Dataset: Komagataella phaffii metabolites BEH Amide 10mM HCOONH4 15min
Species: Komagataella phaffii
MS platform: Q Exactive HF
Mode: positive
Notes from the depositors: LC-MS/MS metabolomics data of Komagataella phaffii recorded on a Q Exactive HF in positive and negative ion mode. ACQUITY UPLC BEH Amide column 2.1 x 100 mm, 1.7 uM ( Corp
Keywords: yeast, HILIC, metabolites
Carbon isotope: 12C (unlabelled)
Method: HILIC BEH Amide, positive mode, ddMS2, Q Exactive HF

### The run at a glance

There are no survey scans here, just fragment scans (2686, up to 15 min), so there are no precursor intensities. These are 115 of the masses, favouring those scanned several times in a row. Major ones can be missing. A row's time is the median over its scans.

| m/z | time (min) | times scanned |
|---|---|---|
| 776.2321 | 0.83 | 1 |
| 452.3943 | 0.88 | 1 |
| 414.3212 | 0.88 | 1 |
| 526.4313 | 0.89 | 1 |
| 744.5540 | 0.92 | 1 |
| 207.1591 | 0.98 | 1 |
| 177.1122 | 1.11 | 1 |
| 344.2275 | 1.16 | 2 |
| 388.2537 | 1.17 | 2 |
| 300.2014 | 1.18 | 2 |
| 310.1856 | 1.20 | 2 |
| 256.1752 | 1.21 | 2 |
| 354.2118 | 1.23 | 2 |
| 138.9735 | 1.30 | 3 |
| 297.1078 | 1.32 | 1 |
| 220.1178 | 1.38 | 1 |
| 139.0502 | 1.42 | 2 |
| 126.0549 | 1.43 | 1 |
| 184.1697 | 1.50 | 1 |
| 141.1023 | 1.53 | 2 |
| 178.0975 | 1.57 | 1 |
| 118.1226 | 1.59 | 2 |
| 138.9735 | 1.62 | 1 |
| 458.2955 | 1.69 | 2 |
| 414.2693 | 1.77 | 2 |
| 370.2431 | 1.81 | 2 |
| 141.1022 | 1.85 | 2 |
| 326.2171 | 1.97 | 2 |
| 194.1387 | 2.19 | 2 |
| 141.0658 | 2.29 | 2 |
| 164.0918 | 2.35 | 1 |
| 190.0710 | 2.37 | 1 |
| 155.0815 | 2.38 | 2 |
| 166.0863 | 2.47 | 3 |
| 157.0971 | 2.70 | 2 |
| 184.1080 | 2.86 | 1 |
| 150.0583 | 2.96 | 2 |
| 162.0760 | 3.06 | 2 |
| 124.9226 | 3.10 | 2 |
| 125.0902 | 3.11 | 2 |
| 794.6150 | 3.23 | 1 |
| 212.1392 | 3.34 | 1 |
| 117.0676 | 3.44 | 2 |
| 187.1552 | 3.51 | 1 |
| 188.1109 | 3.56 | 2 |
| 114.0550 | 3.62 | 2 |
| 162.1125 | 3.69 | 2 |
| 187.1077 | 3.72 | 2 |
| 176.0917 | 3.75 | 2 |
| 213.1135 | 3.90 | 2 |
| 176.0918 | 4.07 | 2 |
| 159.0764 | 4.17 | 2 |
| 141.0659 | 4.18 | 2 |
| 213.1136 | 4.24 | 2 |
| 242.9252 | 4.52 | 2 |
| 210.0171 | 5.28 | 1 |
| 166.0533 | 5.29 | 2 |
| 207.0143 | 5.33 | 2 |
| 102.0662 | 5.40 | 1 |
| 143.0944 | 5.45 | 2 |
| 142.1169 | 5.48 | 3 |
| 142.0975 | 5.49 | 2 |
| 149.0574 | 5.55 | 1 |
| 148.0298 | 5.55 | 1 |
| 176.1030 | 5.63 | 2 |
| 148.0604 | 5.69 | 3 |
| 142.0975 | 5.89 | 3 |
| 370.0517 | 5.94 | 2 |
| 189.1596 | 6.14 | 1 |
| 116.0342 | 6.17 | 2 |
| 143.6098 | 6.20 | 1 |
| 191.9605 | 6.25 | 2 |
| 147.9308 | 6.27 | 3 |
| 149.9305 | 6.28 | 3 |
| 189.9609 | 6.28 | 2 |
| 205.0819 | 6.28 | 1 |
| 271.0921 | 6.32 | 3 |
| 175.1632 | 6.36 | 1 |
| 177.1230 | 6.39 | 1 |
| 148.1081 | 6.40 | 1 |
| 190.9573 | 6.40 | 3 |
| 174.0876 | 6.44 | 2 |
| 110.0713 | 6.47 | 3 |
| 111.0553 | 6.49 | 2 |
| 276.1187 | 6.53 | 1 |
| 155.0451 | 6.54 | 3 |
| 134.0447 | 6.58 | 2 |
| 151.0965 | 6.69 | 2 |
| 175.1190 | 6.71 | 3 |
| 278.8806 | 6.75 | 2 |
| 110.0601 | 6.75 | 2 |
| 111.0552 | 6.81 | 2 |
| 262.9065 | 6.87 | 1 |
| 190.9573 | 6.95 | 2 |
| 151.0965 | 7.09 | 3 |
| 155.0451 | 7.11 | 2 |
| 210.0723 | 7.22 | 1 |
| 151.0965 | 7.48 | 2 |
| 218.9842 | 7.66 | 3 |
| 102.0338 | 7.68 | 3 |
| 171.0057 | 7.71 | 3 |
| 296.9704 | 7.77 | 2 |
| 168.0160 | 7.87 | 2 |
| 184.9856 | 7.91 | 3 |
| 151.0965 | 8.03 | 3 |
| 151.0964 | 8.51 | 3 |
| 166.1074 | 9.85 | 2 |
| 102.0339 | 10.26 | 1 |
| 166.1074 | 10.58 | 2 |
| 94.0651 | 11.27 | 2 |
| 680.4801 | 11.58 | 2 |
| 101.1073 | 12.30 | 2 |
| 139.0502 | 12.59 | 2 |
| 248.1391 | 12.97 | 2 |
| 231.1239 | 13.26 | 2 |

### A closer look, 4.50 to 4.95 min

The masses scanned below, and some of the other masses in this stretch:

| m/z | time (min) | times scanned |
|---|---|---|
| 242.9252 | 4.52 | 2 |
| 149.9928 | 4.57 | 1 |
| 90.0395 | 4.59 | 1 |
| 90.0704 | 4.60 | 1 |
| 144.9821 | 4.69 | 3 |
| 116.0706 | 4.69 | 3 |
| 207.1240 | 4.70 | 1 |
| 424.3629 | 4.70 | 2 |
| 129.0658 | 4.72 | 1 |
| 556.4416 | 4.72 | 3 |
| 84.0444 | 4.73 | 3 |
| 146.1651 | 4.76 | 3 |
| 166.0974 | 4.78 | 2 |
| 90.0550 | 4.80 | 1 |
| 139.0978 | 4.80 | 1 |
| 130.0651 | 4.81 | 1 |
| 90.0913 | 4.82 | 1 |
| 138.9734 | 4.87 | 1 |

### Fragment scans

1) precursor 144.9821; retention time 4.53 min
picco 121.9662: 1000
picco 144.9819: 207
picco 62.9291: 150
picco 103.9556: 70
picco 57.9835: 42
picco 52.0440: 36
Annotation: Reads as inorganic or metal-containing ion. Estimated probability 0.80.

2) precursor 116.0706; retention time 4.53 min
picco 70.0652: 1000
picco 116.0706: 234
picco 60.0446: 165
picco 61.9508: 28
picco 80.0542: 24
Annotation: C5H10NO2+; most likely C5H9NO2 as [M+H]+. No structure assigned. Estimated probability 0.97.
Possible structures for C5H9NO2 [M+H]+ (probability):
  Proline, O=C(O)C1CCCN1 (0.36)
  Allylglycine, C=CCC(N)C(=O)O (0.04)
  something else (0.60)
Annotated peaks:
  116.0706 = precursor
  70.0652 = C4H8N+ loss of CH2O2
  60.0446 = C2H6NO+ loss of C3H4O

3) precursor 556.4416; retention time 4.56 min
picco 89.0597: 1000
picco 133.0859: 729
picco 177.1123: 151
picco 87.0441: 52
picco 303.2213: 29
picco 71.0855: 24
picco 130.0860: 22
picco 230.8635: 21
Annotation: Tentatively Octaethylene glycol monododecyl ether, CCCCCCCCCCCCOCCOCCOCCOCCOCCOCCOCCOCCO or a related isomer (C28H58O9, [M+NH4]+). Estimated probability 0.53.
Possible structures for C28H58O9 [M+NH4]+ (probability):
  Octaethylene glycol monododecyl ether, CCCCCCCCCCCCOCCOCCOCCOCCOCCOCCOCCOCCO (0.41)
  something else (0.59)
Annotated peaks:
  177.1123 = C8H17O4+
  133.0859 = C6H13O3+
  89.0597 = C4H9O2+
  87.0441 = C4H7O2+

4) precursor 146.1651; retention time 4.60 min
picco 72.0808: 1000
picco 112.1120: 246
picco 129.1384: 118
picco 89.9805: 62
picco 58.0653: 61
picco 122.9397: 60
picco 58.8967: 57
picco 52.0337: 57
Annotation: Likely spermidine, NCCCCNCCCN or a close isomer (C7H19N3, [M+H]+). Estimated probability 0.89. Likely class: Organonitrogen compounds.
Possible structures for C7H19N3 [M+H]+ (probability):
  spermidine, NCCCCNCCCN (0.45)
  something else (0.55)
Annotated peaks:
  129.1384 = C7H17N2+ loss of NH3
  72.0808 = C4H10N+ loss of C3H10N2
  58.0653 = C3H8N+ loss of C4H12N2

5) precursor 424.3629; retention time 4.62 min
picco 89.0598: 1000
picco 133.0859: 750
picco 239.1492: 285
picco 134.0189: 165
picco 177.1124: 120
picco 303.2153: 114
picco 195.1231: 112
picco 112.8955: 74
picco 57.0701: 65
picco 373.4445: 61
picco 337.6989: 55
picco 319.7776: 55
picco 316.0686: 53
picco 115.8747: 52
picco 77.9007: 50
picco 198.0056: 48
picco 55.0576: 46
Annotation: Likely Laureth-5, CCCCCCCCCCCCOCCOCCOCCOCCOCCO or a close isomer (C22H46O6, [M+NH4]+). Estimated probability 0.87.
Possible structures for C22H46O6 [M+NH4]+ (probability):
  Laureth-5, CCCCCCCCCCCCOCCOCCOCCOCCOCCO (0.33)
  CCCCCCCCCCC(C)OCCOCCOCCOCCOCCO (0.06)
  something else (0.61)
Annotated peaks:
  239.1492 = C10H23O6+
  195.1231 = C8H19O5+
  57.0701 = C4H9+

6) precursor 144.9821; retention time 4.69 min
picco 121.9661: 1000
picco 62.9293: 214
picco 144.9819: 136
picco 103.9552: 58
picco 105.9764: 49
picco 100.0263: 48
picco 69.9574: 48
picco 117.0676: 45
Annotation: Reads as inorganic or metal-containing ion. Estimated probability 0.80.

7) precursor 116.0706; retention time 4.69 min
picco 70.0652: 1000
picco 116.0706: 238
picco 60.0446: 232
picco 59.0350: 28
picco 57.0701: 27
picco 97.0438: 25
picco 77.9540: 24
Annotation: Likely Proline, O=C(O)C1CCCN1 or a close isomer (C5H9NO2, [M+H]+). Estimated probability 0.85. Likely class: Carboxylic acids and derivatives.
Possible structures for C5H9NO2 [M+H]+ (probability):
  Proline, O=C(O)C1CCCN1 (0.42)
  something else (0.58)
Annotated peaks:
  116.0706 = precursor
  70.0652 = C4H8N+ loss of CH2O2
  60.0446 = C2H6NO+ loss of C3H4O

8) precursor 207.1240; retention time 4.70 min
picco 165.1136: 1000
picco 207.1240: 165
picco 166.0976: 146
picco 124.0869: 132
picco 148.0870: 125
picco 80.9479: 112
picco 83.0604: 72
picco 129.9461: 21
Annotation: C10H15N4O+; most likely C10H14N4O as [M+H]+. No structure assigned. Estimated probability 0.80.
Annotated peaks:
  207.1240 = precursor
  166.0976 = C8H12N3O+ loss of C2H3N
  165.1136 = C8H13N4+ loss of C2H2O
  148.0870 = C8H10N3+ loss of C2H5NO
  124.0869 = C6H10N3+ loss of C4H5NO
  83.0604 = C4H7N2+

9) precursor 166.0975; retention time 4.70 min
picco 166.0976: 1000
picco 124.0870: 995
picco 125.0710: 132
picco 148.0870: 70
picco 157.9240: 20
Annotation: C8H12N3O+; most likely C8H11N3O as [M+H]+. No structure assigned. Estimated probability 1.00.
Possible structures for C8H11N3O [M+H]+ (probability):
  N-(4,6-dimethylpyrimidin-2-yl)acetamide, CC(=O)Nc1nc(C)cc(C)n1 (0.05)
  N-(2,5-dimethylpyrimidin-4-yl)acetamide, CC(=O)Nc1nc(C)ncc1C (in silico) (0.05)
  something else (0.90)
Annotated peaks:
  166.0976 = precursor
  148.0870 = C8H10N3+ loss of H2O
  125.0710 = C6H9N2O+ loss of C2H3N
  124.0870 = C6H10N3+ loss of C2H2O

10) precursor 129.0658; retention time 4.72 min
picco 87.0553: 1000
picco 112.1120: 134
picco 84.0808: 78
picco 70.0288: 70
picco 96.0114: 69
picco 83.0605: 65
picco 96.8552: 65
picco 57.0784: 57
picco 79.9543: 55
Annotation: C5H9N2O2+; most likely C5H8N2O2 as [M+H]+. No structure assigned. Estimated probability 0.90.
Annotated peaks:
  87.0553 = C3H7N2O+ loss of C2H2O
  83.0605 = C4H7N2+ loss of CH2O2
  70.0288 = C3H4NO+ loss of C2H5NO

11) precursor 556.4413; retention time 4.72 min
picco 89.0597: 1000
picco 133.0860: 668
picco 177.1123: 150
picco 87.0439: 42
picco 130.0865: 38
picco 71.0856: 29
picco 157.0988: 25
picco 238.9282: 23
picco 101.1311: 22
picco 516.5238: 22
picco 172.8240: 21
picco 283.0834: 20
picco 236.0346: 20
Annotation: Tentatively Octaethylene glycol monododecyl ether, CCCCCCCCCCCCOCCOCCOCCOCCOCCOCCOCCOCCO or a related isomer (C28H58O9, [M+NH4]+). Estimated probability 0.53. Likely class: Organooxygen compounds.
Possible structures for C28H58O9 [M+NH4]+ (probability):
  Octaethylene glycol monododecyl ether, CCCCCCCCCCCCOCCOCCOCCOCCOCCOCCOCCOCCO (0.41)
  something else (0.59)
Annotated peaks:
  177.1123 = C8H17O4+
  133.0860 = C6H13O3+
  89.0597 = C4H9O2+
  87.0439 = C4H7O2+

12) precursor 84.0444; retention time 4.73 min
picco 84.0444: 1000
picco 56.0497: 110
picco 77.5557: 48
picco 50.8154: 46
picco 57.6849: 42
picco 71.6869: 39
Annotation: The ion is C4H6NO+. May be an in-source fragment.

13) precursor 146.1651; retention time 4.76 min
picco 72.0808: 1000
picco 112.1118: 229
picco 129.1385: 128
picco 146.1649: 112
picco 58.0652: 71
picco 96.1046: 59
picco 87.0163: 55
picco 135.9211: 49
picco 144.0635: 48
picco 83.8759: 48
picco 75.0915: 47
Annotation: C7H19N3, seen as [M+H]+. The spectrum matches spermidine, NCCCCNCCCN (MSI level 2). Regioisomers cannot be ruled out by MS2.
Annotated peaks:
  146.1649 = precursor
  129.1385 = C7H17N2+ loss of NH3
  75.0915 = C3H11N2+ loss of C4H9N
  72.0808 = C4H10N+ loss of C3H10N2
  58.0652 = C3H8N+ loss of C4H12N2

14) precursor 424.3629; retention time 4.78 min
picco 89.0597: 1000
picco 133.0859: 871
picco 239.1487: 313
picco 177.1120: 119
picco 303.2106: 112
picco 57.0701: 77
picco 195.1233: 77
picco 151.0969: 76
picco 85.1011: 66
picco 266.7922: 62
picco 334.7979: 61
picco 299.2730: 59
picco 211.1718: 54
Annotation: Likely Laureth-5, CCCCCCCCCCCCOCCOCCOCCOCCOCCO or a close isomer (C22H46O6, [M+NH4]+). Estimated probability 0.76.
Possible structures for C22H46O6 [M+NH4]+ (probability):
  Laureth-5, CCCCCCCCCCCCOCCOCCOCCOCCOCCO (0.24)
  CCCCCCCCCCC(C)OCCOCCOCCOCCOCCO (0.17)
  CCCCCCCCCC(CC)OCCOCCOCCOCCOCCO (0.09)
  CCCCCCCC(CCCC)OCCOCCOCCOCCOCCO (0.04)
  something else (0.46)
Annotated peaks:
  239.1487 = C10H23O6+
  195.1233 = C8H19O5+
  151.0969 = C6H15O4+
  85.1011 = C6H13+
  57.0701 = C4H9+

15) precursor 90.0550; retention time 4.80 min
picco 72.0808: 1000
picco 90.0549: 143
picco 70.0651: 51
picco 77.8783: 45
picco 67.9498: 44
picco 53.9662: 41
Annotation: Tentative composition C3H8NO2+. Some main peaks are unassigned, so the spectrum may be mixed.

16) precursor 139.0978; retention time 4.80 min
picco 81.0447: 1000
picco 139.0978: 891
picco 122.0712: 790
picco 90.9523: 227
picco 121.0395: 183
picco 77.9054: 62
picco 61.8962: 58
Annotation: The ion is C6H11N4+. Estimated probability 1.00.
Annotated peaks:
  139.0978 = precursor
  122.0712 = C6H8N3+ loss of NH3
  81.0447 = C4H5N2+ loss of C2H6N2

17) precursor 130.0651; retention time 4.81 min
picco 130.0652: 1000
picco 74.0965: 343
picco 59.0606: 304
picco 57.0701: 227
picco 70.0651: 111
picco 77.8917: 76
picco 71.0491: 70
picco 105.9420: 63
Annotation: Tentative composition C9H8N+.

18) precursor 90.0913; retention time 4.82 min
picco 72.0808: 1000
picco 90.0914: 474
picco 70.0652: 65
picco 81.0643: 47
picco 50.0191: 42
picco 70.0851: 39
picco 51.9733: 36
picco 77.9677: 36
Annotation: C4H12NO+; most likely C4H11NO as [M+H]+. No structure assigned. Estimated probability 0.82.
Possible structures for C4H11NO [M+H]+ (probability):
  Dimethylethanolamine, CN(C)CCO (0.21)
  2-(ethylamino)ethanol, CCNCCO (0.03)
  something else (0.76)
Annotated peaks:
  90.0914 = precursor
  72.0808 = C4H10N+ loss of H2O

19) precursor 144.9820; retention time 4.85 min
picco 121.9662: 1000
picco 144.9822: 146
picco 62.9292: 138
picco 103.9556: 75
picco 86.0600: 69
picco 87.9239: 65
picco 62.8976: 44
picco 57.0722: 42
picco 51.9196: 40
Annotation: Reads as inorganic or metal-containing ion. A better scan would help confirm this. Estimated probability 0.78.

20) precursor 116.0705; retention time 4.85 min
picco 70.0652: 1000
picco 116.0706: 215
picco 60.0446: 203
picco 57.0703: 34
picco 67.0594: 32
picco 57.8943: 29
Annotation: Likely Proline, O=C(O)C1CCCN1 or a close isomer (C5H9NO2, [M+H]+). Estimated probability 0.85. Likely class: Carboxylic acids and derivatives.
Possible structures for C5H9NO2 [M+H]+ (probability):
  Proline, O=C(O)C1CCCN1 (0.42)
  something else (0.58)
Annotated peaks:
  116.0706 = precursor
  70.0652 = C4H8N+ loss of CH2O2
  60.0446 = C2H6NO+ loss of C3H4O

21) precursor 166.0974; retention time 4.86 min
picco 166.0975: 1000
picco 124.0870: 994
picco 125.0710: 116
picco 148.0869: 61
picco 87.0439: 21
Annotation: The ion is C8H12N3O+. Estimated probability 1.00.
Annotated peaks:
  166.0975 = precursor
  148.0869 = C8H10N3+ loss of H2O
  125.0710 = C6H9N2O+ loss of C2H3N
  124.0870 = C6H10N3+ loss of C2H2O

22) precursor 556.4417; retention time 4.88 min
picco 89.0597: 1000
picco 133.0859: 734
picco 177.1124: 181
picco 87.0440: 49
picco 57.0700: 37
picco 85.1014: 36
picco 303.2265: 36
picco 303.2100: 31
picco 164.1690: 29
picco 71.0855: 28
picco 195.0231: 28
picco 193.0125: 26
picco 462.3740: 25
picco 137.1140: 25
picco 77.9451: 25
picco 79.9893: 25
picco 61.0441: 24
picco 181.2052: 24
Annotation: Tentatively Octaethylene glycol monododecyl ether, CCCCCCCCCCCCOCCOCCOCCOCCOCCOCCOCCOCCO or a related isomer (C28H58O9, [M+NH4]+). Estimated probability 0.52.
Possible structures for C28H58O9 [M+NH4]+ (probability):
  Octaethylene glycol monododecyl ether, CCCCCCCCCCCCOCCOCCOCCOCCOCCOCCOCCOCCO (0.41)
  something else (0.59)
Annotated peaks:
  177.1124 = C8H17O4+
  133.0859 = C6H13O3+
  89.0597 = C4H9O2+
  87.0440 = C4H7O2+

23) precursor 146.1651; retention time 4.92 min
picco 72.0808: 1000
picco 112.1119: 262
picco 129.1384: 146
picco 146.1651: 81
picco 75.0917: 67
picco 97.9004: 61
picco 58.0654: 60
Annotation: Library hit: spermidine; C7H19N3; [M+H]+; NCCCCNCCCN. Regioisomers cannot be ruled out by MS2.
Annotated peaks:
  146.1651 = precursor
  129.1384 = C7H17N2+ loss of NH3
  75.0917 = C3H11N2+ loss of C4H9N
  72.0808 = C4H10N+ loss of C3H10N2
  58.0654 = C3H8N+ loss of C4H12N2

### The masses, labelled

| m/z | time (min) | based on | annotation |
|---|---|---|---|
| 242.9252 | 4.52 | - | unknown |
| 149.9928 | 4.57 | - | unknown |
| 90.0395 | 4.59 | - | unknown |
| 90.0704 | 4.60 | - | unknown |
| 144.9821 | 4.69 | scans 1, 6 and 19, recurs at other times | probably an inorganic or metal-containing ion (perhaps background, or a peak's tail) |
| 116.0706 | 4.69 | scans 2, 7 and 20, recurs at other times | likely Proline or an isomer, C5H9NO2 [M+H]+ (perhaps background, or a peak's tail) |
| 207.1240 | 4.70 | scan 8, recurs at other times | probably C10H14N4O [M+H]+ (perhaps background, or a peak's tail) |
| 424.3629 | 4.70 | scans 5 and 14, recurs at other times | likely Laureth-5 or an isomer, C22H46O6 [M+NH4]+, usually a lab contaminant (perhaps background, or a peak's tail) |
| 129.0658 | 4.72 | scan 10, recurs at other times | probably C5H8N2O2 [M+H]+ (perhaps background, or a peak's tail) |
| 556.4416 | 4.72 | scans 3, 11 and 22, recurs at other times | tentatively Octaethylene glycol monododecyl ether or an isomer, C28H58O9 [M+NH4]+, usually a lab contaminant (perhaps background, or a peak's tail) |
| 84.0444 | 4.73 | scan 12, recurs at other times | probably C4H6NO+ (perhaps background, or a peak's tail) |
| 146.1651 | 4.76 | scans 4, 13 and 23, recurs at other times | likely spermidine or an isomer, C7H19N3 [M+H]+ (perhaps background, or a peak's tail) |
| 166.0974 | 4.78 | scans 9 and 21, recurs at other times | probably C8H11N3O [M+H]+ (perhaps background, or a peak's tail) |
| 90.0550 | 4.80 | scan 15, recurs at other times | tentatively C3H8NO2+ (the spectrum may be mixed) (perhaps background, or a peak's tail) |
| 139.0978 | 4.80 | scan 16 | C6H11N4+ |
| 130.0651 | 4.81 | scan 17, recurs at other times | tentatively C9H8N+ (perhaps background, or a peak's tail) |
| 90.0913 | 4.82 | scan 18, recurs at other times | probably C4H11NO [M+H]+ (perhaps background, or a peak's tail) |
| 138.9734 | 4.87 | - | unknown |